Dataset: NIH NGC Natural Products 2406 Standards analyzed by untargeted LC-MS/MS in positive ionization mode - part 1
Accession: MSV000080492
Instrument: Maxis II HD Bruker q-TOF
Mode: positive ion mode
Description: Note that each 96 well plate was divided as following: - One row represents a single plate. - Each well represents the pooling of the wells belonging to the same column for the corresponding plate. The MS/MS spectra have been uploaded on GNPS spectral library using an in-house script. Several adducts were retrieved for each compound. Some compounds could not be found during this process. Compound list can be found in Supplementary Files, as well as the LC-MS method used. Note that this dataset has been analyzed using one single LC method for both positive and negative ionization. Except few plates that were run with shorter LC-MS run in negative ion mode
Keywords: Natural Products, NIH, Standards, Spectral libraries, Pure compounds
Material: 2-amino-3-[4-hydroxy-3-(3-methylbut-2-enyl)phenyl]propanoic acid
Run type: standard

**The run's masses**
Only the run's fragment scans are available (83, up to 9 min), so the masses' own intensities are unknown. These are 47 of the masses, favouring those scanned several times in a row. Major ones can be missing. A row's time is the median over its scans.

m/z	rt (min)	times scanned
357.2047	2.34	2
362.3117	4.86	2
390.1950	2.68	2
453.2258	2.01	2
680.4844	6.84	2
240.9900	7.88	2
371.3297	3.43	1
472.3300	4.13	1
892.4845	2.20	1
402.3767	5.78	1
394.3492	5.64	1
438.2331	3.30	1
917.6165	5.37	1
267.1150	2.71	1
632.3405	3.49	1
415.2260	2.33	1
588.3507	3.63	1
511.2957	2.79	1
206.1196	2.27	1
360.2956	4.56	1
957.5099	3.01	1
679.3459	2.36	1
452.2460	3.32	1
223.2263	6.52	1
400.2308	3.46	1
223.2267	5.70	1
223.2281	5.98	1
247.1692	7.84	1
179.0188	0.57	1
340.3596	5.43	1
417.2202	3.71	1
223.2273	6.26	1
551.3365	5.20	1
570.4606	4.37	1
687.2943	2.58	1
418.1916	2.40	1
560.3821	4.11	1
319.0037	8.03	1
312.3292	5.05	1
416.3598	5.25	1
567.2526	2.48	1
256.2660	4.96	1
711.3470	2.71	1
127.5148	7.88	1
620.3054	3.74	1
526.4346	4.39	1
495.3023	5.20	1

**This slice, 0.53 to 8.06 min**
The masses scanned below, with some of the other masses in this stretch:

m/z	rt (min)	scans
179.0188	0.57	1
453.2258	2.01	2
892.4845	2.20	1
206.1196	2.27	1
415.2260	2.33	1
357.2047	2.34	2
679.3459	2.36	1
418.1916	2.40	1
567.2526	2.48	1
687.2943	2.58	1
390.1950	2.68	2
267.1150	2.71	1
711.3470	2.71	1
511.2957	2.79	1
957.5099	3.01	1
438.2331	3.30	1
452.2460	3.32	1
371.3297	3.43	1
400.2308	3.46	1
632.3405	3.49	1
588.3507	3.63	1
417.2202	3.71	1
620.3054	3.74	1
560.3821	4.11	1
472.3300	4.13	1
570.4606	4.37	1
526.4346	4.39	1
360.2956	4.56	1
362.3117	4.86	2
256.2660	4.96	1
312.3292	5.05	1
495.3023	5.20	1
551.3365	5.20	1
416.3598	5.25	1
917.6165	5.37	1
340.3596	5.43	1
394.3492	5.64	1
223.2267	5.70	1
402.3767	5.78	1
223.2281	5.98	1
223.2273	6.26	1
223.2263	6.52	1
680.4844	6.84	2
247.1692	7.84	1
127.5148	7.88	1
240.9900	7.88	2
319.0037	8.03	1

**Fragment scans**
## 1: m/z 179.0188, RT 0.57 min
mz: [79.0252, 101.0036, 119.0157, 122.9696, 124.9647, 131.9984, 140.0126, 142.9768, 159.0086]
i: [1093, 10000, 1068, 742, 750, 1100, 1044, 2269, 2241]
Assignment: Best ion formula, uncertain: C4H12NaO2S2+.
Peak formulas, by exact mass:
- m/z 101.0036 C2H6NaOS+

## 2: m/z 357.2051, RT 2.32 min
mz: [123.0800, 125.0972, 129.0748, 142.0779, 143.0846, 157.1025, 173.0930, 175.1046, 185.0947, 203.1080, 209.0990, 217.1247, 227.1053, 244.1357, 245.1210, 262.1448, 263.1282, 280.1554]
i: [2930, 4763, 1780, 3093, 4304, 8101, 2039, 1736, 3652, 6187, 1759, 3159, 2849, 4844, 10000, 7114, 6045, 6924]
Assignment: [M+NH4]+ of C17H25NO6; best candidate, uncertain: Acetoxycycloheximide, CC(=O)OC1(C)CC(C)C(=O)C(C(O)CC2CC(=O)NC(=O)C2)C1. Likely class: Piperidines.
Candidates for C17H25NO6 [M+NH4]+, with the chance of each:
- Acetoxycycloheximide, CC(=O)OC1(C)CC(C)C(=O)C(C(O)CC2CC(=O)NC(=O)C2)C1 (69%)
- not listed (31%)
Peak formulas, by exact mass:
- m/z 123.0800 C8H11O+
- m/z 125.0972 C8H13O+
- m/z 143.0846 C11H11+
- m/z 157.1025 C12H13+
- m/z 173.0930 C7H13N2O3+
- m/z 185.0947 C13H13O+
- m/z 217.1247 C14H17O2+
- m/z 244.1357 C15H18NO2+
- m/z 262.1448 C15H20NO3+
- m/z 263.1282 C15H19O4+
- m/z 280.1554 C15H22NO4+

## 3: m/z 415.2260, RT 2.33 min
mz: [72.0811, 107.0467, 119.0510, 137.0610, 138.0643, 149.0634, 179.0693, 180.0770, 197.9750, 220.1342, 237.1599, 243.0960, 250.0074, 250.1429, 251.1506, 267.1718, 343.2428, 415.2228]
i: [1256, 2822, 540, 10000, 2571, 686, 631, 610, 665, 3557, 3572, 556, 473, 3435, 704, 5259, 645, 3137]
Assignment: Likely formula C23H30N2O5 ([M+H]+, ion C23H31N2O5+).
Candidates for C23H30N2O5 [M+H]+, with the chance of each:
- COc1cc(CCC(=O)NCCCCNC(=O)CCc2ccc(O)cc2)ccc1O (in silico) (21%)
- not listed (79%)
Peak formulas, by exact mass:
- m/z 72.0811 C4H10N+
- m/z 107.0467 C2H7N2O3+
- m/z 119.0510 C8H7O+
- m/z 137.0610 C8H9O2+
- m/z 179.0693 C10H11O3+
- m/z 220.1342 C13H18NO2+
- m/z 237.1599 C13H21N2O2+
- m/z 243.0960 C10H15N2O5+
- m/z 250.1429 C14H20NO3+
- m/z 415.2228 C23H31N2O5+ precursor

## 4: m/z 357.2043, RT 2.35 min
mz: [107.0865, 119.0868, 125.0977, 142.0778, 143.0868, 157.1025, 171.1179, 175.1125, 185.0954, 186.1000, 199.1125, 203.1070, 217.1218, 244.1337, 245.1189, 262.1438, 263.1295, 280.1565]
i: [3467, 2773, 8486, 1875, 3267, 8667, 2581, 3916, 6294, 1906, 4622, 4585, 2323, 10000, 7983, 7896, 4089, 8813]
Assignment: Best structure, with high confidence: Acetoxycycloheximide, CC(=O)OC1(C)CC(C)C(=O)C(C(O)CC2CC(=O)NC(=O)C2)C1 (C17H25NO6, [M+NH4]+).
Candidates for C17H25NO6 [M+NH4]+, with the chance of each:
- Acetoxycycloheximide, CC(=O)OC1(C)CC(C)C(=O)C(C(O)CC2CC(=O)NC(=O)C2)C1 (100%)
- not listed (0%)
Peak formulas, by exact mass:
- m/z 107.0865 C8H11+
- m/z 119.0868 C9H11+
- m/z 125.0977 C8H13O+
- m/z 143.0868 C11H11+
- m/z 157.1025 C12H13+
- m/z 171.1179 C13H15+
- m/z 175.1125 C12H15O+
- m/z 185.0954 C13H13O+
- m/z 199.1125 C14H15O+
- m/z 217.1218 C14H17O2+
- m/z 244.1337 C15H18NO2+
- m/z 245.1189 C15H17O3+
- m/z 262.1438 C15H20NO3+
- m/z 263.1295 C15H19O4+
- m/z 280.1565 C15H22NO4+ (*C1(C)CC(C)C(=O)C(C(O)CC2CC(=O)NC(=O)C2)C1)

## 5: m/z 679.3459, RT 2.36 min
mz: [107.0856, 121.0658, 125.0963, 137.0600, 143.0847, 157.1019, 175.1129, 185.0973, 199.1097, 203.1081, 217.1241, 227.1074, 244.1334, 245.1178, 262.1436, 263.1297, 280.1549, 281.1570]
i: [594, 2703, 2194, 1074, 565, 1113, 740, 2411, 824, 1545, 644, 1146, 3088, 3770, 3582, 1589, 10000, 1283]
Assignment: Elutes with scan 4, and the two masses fit one molecule, C17H25NO6, as [M+NH4]+ there and [2M+H]+ here. So this ion is probably C34H51N2O12+.
Peak formulas, by exact mass:
- m/z 107.0856 C8H11+
- m/z 121.0658 C8H9O+
- m/z 125.0963 C8H13O+
- m/z 137.0600 C8H9O2+
- m/z 143.0847 C11H11+
- m/z 157.1019 C12H13+
- m/z 175.1129 C12H15O+
- m/z 185.0973 C13H13O+
- m/z 203.1081 C13H15O2+
- m/z 217.1241 C14H17O2+
- m/z 227.1074 C15H15O2+
- m/z 244.1334 C15H18NO2+
- m/z 245.1178 C15H17O3+
- m/z 262.1436 C15H20NO3+
- m/z 263.1297 C15H19O4+
- m/z 280.1549 C15H22NO4+

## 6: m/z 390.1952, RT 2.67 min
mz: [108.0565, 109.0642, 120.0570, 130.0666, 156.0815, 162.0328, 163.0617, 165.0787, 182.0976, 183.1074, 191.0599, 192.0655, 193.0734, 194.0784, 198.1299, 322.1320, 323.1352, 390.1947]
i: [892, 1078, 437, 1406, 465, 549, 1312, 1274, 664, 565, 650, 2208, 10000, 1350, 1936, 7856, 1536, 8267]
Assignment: [M+H]+ of C22H23N5O2, probably Roquefortine C, C=CC(C)(C)C12CC3C(O)=NC(=Cc4cnc[nH]4)C(=O)N3C1Nc1ccccc12.
Candidates for C22H23N5O2 [M+H]+, with the chance of each:
- Roquefortine C, C=CC(C)(C)C12CC3C(O)=NC(=Cc4cnc[nH]4)C(=O)N3C1Nc1ccccc12 (87%)
- not listed (13%)
Peak formulas, by exact mass:
- m/z 108.0565 C5H6N3+
- m/z 109.0642 C7H9O+
- m/z 130.0666 C9H8N+
- m/z 156.0815 C11H10N+
- m/z 163.0617 C7H7N4O+
- m/z 182.0976 C13H12N+
- m/z 191.0599 C13H7N2+
- m/z 193.0734 C8H9N4O2+
- m/z 198.1299 C14H16N+
- m/z 390.1947 C22H24N5O2+ precursor

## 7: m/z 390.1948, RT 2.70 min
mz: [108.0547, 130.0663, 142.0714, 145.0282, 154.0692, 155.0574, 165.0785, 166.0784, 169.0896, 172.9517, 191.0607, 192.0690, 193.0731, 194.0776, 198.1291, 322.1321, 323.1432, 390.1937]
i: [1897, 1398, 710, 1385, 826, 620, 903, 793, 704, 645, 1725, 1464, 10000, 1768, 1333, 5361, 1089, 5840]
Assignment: Likely formula C22H23N5O2 ([M+H]+, ion C22H24N5O2+).
Candidates for C22H23N5O2 [M+H]+, with the chance of each:
- Roquefortine C, C=CC(C)(C)C12CC3C(O)=NC(=Cc4cnc[nH]4)C(=O)N3C1Nc1ccccc12 (56%)
- not listed (44%)
Peak formulas, by exact mass:
- m/z 108.0547 C5H6N3+
- m/z 130.0663 C9H8N+
- m/z 145.0282 C9H5O2+
- m/z 155.0574 C5H7N4O2+
- m/z 191.0607 C13H7N2+
- m/z 193.0731 C8H9N4O2+
- m/z 198.1291 C14H16N+
- m/z 390.1937 C22H24N5O2+ precursor

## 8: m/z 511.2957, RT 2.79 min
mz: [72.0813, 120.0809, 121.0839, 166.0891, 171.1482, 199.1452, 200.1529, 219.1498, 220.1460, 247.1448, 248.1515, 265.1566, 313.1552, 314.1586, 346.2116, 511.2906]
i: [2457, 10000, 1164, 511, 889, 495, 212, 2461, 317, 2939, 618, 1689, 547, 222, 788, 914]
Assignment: Likely formula C28H38N4O5 ([M+H]+, ion C28H39N4O5+).
Candidates for C28H38N4O5 [M+H]+, with the chance of each:
- CC(C)C(N)C(=O)NC(Cc1ccccc1)C(=O)NC(Cc1ccccc1)C(=O)NC(C(=O)O)C(C)C (in silico) (20%)
- Bilaid A, CC(C)C(NC(=O)C(N)Cc1ccccc1)C(=O)NC(C(=O)NC(Cc1ccccc1)C(=O)O)C(C)C (5%)
- not listed (75%)
Peak formulas, by exact mass:
- m/z 72.0813 C4H10N+
- m/z 120.0809 C8H10N+
- m/z 171.1482 C9H19N2O+
- m/z 199.1452 C10H19N2O2+
- m/z 219.1498 C13H19N2O+
- m/z 247.1448 C14H19N2O2+
- m/z 313.1552 C18H21N2O3+
- m/z 346.2116 C19H28N3O3+
- m/z 511.2906 C28H39N4O5+ precursor

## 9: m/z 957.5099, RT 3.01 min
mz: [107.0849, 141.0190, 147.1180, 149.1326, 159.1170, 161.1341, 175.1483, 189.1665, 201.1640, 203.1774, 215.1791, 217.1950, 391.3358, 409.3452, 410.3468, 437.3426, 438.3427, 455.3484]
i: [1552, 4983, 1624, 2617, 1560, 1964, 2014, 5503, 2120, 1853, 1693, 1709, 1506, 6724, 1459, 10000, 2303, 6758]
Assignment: Best ion formula, uncertain: C48H77O19+.
Peak formulas, by exact mass:
- m/z 107.0849 C8H11+
- m/z 141.0190 C6H5O4+
- m/z 147.1180 C11H15+
- m/z 149.1326 C11H17+
- m/z 159.1170 C12H15+
- m/z 161.1341 C12H17+
- m/z 175.1483 C13H19+
- m/z 201.1640 C15H21+
- m/z 203.1774 C15H23+
- m/z 215.1791 C16H23+
- m/z 217.1950 C16H25+
- m/z 391.3358 C29H43+
- m/z 409.3452 C29H45O+
- m/z 455.3484 C30H47O3+

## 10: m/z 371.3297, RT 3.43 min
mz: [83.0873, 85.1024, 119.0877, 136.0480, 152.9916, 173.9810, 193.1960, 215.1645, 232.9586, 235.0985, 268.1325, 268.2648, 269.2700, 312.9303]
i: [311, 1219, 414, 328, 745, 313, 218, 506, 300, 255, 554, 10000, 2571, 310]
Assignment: Best ion formula, uncertain: C21H43N2O3+.
Peak formulas, by exact mass:
- m/z 85.1024 C6H13+
- m/z 215.1645 C12H23O3+
- m/z 268.2648 C17H34NO+

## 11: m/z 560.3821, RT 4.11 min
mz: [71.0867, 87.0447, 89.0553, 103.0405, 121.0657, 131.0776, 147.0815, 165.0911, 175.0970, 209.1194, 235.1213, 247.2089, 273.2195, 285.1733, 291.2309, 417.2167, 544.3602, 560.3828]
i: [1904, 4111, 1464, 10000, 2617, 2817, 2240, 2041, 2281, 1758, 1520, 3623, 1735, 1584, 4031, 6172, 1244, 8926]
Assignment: [M+NH4]+ of C29H50O9; a weak lead is CCCCCCCCCc1ccc(OCCOCCOCCOCCOCCOCCOCC(=O)O)cc1 or something close to it.
Candidates for C29H50O9 [M+NH4]+, with the chance of each:
- CCCCCCCCCc1ccc(OCCOCCOCCOCCOCCOCCOCC(=O)O)cc1 (26%)
- CCC(C)CCC(CC)c1ccc(OCCOCCOCCOCCOCCOCCOCC(=O)O)cc1 (10%)
- CCCCCCC(C)(C)c1ccc(OCCOCCOCCOCCOCCOCCOCC(=O)O)cc1 (in silico) (3%)
- not listed (61%)
Peak formulas, by exact mass:
- m/z 71.0867 C5H11+
- m/z 87.0447 C4H7O2+
- m/z 103.0405 C4H7O3+
- m/z 121.0657 C8H9O+
- m/z 147.0815 C10H11O+
- m/z 165.0911 C10H13O2+
- m/z 175.0970 C8H15O4+
- m/z 273.2195 C19H29O+
- m/z 291.2309 C19H31O2+
- m/z 417.2167 C20H33O9+
- m/z 560.3828 C29H54NO9+ precursor

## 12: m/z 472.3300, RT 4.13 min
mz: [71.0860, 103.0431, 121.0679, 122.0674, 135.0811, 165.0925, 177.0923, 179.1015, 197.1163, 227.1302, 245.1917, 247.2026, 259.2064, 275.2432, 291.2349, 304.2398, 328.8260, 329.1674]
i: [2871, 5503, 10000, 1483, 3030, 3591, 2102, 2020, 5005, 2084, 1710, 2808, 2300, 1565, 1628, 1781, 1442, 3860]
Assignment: Best ion formula, uncertain: C25H46NO7+. This scan alone may not settle the call.
Peak formulas, by exact mass:
- m/z 71.0860 C5H11+
- m/z 135.0811 C9H11O+
- m/z 165.0925 C10H13O2+
- m/z 177.0923 C11H13O2+
- m/z 197.1163 C11H17O3+
- m/z 245.1917 C17H25O+
- m/z 259.2064 C18H27O+
- m/z 291.2349 C19H31O2+

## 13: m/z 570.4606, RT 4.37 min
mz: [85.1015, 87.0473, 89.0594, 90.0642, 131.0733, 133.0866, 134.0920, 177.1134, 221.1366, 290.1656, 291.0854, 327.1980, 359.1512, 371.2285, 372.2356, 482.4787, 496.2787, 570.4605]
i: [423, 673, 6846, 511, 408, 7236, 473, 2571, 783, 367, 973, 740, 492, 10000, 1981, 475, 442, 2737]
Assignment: Likely formula C29H60O9 ([M+NH4]+, ion C29H64NO9+).
Candidates for C29H60O9 [M+NH4]+, with the chance of each:
- CCCCCCCCCCCC(C)OCCOCCOCCOCCOCCOCCOCCOCCO (26%)
- CCCCCCCCCCCCCOCCOCCOCCOCCOCCOCCOCCOCCO (14%)
- CCCCCCCCCCC(CC)OCCOCCOCCOCCOCCOCCOCCOCCO (in silico) (4%)
- CCCCCCC(CCCCCC)OCCOCCOCCOCCOCCOCCOCCOCCO (in silico) (3%)
- not listed (53%)
Peak formulas, by exact mass:
- m/z 85.1015 C6H13+
- m/z 89.0594 C4H9O2+
- m/z 133.0866 C6H13O3+
- m/z 177.1134 C8H17O4+
- m/z 221.1366 C10H21O5+
- m/z 327.1980 C14H31O8+
- m/z 371.2285 C16H35O9+
- m/z 570.4605 C29H64NO9+ precursor

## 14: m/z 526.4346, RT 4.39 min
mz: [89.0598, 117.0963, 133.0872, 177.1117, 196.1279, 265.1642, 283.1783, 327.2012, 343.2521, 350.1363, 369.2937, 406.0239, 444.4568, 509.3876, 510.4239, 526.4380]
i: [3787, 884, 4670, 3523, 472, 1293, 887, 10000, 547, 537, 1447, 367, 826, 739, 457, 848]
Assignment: Likely formula C27H56O8 ([M+NH4]+, ion C27H60NO8+).
Candidates for C27H56O8 [M+NH4]+, with the chance of each:
- CCCCCCCCCCCCCOCCOCCOCCOCCOCCOCCOCCO (19%)
- CCCCCCCCCCCC(C)OCCOCCOCCOCCOCCOCCOCCO (in silico) (10%)
- not listed (71%)
Peak formulas, by exact mass:
- m/z 265.1642 C12H25O6+
- m/z 327.2012 C14H31O8+

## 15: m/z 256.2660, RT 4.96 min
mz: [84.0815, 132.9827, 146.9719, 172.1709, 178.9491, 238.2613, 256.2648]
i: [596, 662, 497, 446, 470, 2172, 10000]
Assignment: Best ion formula, uncertain: C16H34NO+. This scan alone may not settle the call.

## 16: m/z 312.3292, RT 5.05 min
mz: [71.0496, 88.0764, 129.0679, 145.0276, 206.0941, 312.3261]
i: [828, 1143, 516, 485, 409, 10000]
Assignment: Best ion formula, uncertain: C20H42NO+. This scan alone may not settle the call.
Candidates for C20H41NO [M+H]+, with the chance of each:
- N-butylhexadecanamide, CCCCCCCCCCCCCCCC(=O)NCCCC (31%)
- not listed (69%)
Peak formulas, by exact mass:
- m/z 71.0496 C4H7O+
- m/z 88.0764 C4H10NO+
- m/z 312.3261 C20H42NO+ precursor

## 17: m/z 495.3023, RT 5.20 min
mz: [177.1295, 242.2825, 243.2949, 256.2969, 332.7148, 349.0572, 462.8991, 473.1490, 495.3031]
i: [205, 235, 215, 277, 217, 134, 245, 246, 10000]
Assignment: Best ion formula, uncertain: C29H45NaO3P+. This ion alone may not settle the call.

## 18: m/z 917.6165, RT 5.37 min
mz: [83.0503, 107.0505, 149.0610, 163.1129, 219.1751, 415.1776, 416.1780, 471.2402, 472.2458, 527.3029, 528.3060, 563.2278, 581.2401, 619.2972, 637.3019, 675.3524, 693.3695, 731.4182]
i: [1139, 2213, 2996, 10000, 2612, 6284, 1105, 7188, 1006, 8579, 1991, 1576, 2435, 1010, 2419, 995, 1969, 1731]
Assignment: [M+H]+ of C56H84O10, probably CC(C)(C)c1cc(CCC(=O)OCC(CO)(COC(=O)CCc2cc(C(C)(C)C)c(O)c(C(C)(C)C)c2)COC(=O)CCc2cc(C(C)(C)C)c(O)c(C(C)(C)C)c2)cc(C(C)(C)C)c1O.
Candidates for C56H84O10 [M+H]+, with the chance of each:
- CC(C)(C)c1cc(CCC(=O)OCC(CO)(COC(=O)CCc2cc(C(C)(C)C)c(O)c(C(C)(C)C)c2)COC(=O)CCc2cc(C(C)(C)C)c(O)c(C(C)(C)C)c2)cc(C(C)(C)C)c1O (73%)
- not listed (27%)
Peak formulas, by exact mass:
- m/z 83.0503 C5H7O+
- m/z 107.0505 C7H7O+ hydroxybenzyl
- m/z 149.0610 C9H9O2+
- m/z 163.1129 C11H15O+
- m/z 219.1751 C15H23O+ (*Cc1cc(C(C)(C)C)c(O)c(C(C)(C)C)c1)
- m/z 415.1776 C23H27O7+
- m/z 471.2402 C27H35O7+
- m/z 527.3029 C31H43O7+
- m/z 563.2278 C32H35O9+
- m/z 581.2401 C32H37O10+
- m/z 619.2972 C36H43O9+
- m/z 637.3019 C36H45O10+
- m/z 675.3524 C40H51O9+
- m/z 693.3695 C40H53O10+
- m/z 731.4182 C44H59O9+

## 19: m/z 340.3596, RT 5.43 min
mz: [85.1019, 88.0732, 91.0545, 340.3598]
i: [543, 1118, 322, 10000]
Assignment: Composition C22H46NO+; not identified further. This scan alone may not settle the call.

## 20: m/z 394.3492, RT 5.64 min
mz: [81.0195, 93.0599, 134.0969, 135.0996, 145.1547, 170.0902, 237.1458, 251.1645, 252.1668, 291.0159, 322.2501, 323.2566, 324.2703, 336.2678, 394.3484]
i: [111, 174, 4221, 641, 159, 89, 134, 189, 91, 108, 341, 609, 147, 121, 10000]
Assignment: [M+H]+ of C28H43N; best candidate, uncertain: DODPA, CC(C)(C)CC(C)(C)c1ccc(Nc2ccc(C(C)(C)CC(C)(C)C)cc2)cc1. This scan alone may not settle the call.
Candidates for C28H43N [M+H]+, with the chance of each:
- DODPA, CC(C)(C)CC(C)(C)c1ccc(Nc2ccc(C(C)(C)CC(C)(C)C)cc2)cc1 (51%)
- CCC(C)(C)C(C)(C)c1ccc(Nc2ccc(C(C)(C)C(C)(C)CC)cc2)cc1 (4%)
- CCCCCC(C)(C)c1ccc(Nc2ccc(C(C)(C)CCCCC)cc2)cc1 (3%)
- not listed (42%)
Peak formulas, by exact mass:
- m/z 134.0969 C9H12N+
- m/z 322.2501 C23H32N+
- m/z 394.3484 C28H44N+ precursor

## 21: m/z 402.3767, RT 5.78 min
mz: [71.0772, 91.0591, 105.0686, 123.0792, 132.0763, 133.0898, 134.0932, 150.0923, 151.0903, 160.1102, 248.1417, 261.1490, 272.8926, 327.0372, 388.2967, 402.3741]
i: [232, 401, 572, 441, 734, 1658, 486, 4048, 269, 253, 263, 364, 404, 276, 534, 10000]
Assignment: Best ion formula, uncertain: C27H48NO+. This scan alone may not settle the call.
Candidates for C27H47NO [M+H]+, with the chance of each:
- N-octadecyl-3-phenylpropanamide, CCCCCCCCCCCCCCCCCCNC(=O)CCc1ccccc1 (11%)
- CCCCCCCCCCCCCCCCCCNC(=O)c1ccc(CC)cc1 (in silico) (7%)
- not listed (82%)
Peak formulas, by exact mass:
- m/z 105.0686 C8H9+
- m/z 123.0792 C8H11O+
- m/z 150.0923 C9H12NO+
- m/z 160.1102 C11H14N+
- m/z 402.3741 C27H48NO+ precursor

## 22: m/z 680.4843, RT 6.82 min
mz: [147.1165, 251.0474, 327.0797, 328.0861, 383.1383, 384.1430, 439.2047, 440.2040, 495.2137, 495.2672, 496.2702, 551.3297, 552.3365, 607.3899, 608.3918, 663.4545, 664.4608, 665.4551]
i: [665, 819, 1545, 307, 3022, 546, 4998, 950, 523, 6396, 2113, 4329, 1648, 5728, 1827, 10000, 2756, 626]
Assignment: [M+NH4]+ of C42H63O4P, probably Tris(2,4-di-tert-butylphenyl)phosphate, CC(C)(C)c1ccc(OP(=O)(Oc2ccc(C(C)(C)C)cc2C(C)(C)C)Oc2ccc(C(C)(C)C)cc2C(C)(C)C)c(C(C)(C)C)c1. Likely class: Organic phosphoric acids and derivatives.
Candidates for C42H63O4P [M+NH4]+, with the chance of each:
- Tris(2,4-di-tert-butylphenyl)phosphate, CC(C)(C)c1ccc(OP(=O)(Oc2ccc(C(C)(C)C)cc2C(C)(C)C)Oc2ccc(C(C)(C)C)cc2C(C)(C)C)c(C(C)(C)C)c1 (84%)
- not listed (16%)
Peak formulas, by exact mass:
- m/z 147.1165 C11H15+
- m/z 383.1383 C22H24O4P+
- m/z 439.2047 C26H32O4P+
- m/z 495.2672 C30H40O4P+
- m/z 551.3297 C34H48O4P+
- m/z 607.3899 C38H56O4P+
- m/z 663.4545 C42H64O4P+

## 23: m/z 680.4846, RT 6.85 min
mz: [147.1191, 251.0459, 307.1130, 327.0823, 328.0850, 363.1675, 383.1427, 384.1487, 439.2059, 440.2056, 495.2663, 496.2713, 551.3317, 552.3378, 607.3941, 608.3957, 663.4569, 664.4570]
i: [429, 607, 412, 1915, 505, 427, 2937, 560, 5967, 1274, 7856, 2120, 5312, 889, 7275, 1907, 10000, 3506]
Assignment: Composition C42H67NO4P+; not identified further.
Peak formulas, by exact mass:
- m/z 251.0459 C12H12O4P+
- m/z 383.1427 C22H24O4P+
- m/z 439.2059 C26H32O4P+
- m/z 495.2663 C30H40O4P+
- m/z 551.3317 C34H48O4P+
- m/z 607.3941 C38H56O4P+
- m/z 663.4569 C42H64O4P+
- m/z 664.4570 C41H63NO4P+

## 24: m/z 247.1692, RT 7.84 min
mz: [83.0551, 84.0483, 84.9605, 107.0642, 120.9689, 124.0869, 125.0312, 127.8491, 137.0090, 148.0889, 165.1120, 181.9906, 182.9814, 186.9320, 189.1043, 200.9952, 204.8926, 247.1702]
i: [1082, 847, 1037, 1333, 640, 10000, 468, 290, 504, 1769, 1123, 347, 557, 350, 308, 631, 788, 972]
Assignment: Best ion formula, uncertain: C12H19N6+. This scan alone may not settle the call.
Peak formulas, by exact mass:
- m/z 124.0869 C6H10N3+
- m/z 165.1120 C8H13N4+

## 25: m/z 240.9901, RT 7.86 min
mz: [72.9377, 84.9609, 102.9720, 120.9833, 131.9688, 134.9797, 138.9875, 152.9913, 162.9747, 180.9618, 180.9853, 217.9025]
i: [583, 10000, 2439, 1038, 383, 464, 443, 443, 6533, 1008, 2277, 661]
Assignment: Reads as inorganic or metal-containing ion. This scan alone may not settle the call.

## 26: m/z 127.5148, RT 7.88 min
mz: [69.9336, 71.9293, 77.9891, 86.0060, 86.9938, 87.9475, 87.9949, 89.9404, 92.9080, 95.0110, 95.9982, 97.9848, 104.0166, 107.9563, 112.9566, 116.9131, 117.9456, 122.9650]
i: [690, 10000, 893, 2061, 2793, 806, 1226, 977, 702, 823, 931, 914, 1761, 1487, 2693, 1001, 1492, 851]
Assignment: Reads as inorganic or metal-containing ion. This scan alone may not settle the call.

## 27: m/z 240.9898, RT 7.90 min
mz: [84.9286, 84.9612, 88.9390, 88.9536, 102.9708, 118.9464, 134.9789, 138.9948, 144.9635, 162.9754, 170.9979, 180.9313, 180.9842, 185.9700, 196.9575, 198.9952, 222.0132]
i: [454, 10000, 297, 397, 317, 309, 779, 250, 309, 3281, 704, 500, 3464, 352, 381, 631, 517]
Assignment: Reads as inorganic or metal-containing ion.

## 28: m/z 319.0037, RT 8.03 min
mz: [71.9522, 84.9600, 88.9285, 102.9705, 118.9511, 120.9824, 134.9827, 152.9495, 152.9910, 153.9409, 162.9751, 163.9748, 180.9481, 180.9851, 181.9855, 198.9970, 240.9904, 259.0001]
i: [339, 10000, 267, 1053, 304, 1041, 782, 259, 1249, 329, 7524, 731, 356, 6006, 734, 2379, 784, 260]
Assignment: Reads as inorganic or metal-containing ion.

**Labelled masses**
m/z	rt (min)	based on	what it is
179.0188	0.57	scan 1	tentatively C4H12NaO2S2+
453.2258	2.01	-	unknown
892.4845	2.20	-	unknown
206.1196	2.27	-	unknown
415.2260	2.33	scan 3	probably C23H30N2O5 [M+H]+
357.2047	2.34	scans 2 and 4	Acetoxycycloheximide, C17H25NO6 [M+NH4]+
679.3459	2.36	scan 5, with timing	probably [2M+H]+ of the molecule that gives 357.2047 (Acetoxycycloheximide)
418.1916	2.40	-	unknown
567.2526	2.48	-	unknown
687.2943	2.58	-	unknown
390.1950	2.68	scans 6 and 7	likely Roquefortine C, C22H23N5O2 [M+H]+
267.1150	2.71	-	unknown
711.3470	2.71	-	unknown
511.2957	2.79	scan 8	probably C28H38N4O5 [M+H]+
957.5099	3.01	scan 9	tentatively C48H77O19+
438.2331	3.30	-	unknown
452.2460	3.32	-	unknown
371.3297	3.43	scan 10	tentatively C21H43N2O3+
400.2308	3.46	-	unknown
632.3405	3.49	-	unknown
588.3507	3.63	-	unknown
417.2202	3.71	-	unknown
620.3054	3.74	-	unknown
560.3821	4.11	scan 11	tentatively CCCCCCCCCc1ccc(OCCOCCOCCOCCOCCOCCOCC(=O)O)cc1 or an isomer, C29H50O9 [M+NH4]+, usually a lab contaminant
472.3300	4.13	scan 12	tentatively C25H46NO7+
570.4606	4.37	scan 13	probably C29H60O9 [M+NH4]+
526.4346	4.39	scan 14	probably C27H56O8 [M+NH4]+
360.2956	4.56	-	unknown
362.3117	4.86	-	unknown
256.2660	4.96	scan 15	tentatively C16H34NO+
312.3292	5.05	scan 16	tentatively C20H42NO+
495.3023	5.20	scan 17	tentatively C29H45NaO3P+
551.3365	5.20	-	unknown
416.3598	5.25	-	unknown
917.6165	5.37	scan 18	likely CC(C)(C)c1cc(CCC(=O)OCC(CO)(COC(=O)CCc2cc(C(C)(C)C)c(O)c(C(C)(C)C)c2)COC(=O)CCc2cc(C(C)(C)C)c(O)c(C(C)(C)C)c2)cc(C(C)(C)C)c1O, C56H84O10 [M+H]+, usually a lab contaminant
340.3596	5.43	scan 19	probably C22H46NO+
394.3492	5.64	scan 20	tentatively DODPA, C28H43N [M+H]+, usually a lab contaminant
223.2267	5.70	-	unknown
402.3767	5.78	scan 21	tentatively C27H48NO+
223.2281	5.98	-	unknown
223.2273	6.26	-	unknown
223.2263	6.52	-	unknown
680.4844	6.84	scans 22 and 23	likely Tris(2,4-di-tert-butylphenyl)phosphate, C42H63O4P [M+NH4]+, usually a lab contaminant
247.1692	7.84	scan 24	tentatively C12H19N6+
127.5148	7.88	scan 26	probably an inorganic or metal-containing ion
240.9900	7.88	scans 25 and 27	probably an inorganic or metal-containing ion
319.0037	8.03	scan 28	probably an inorganic or metal-containing ion

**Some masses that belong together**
- At 2.34 min, 2 masses probably come from one molecule, Acetoxycycloheximide (C17H25NO6): 357.2047 [M+NH4]+ and 679.3459 [2M+H]+.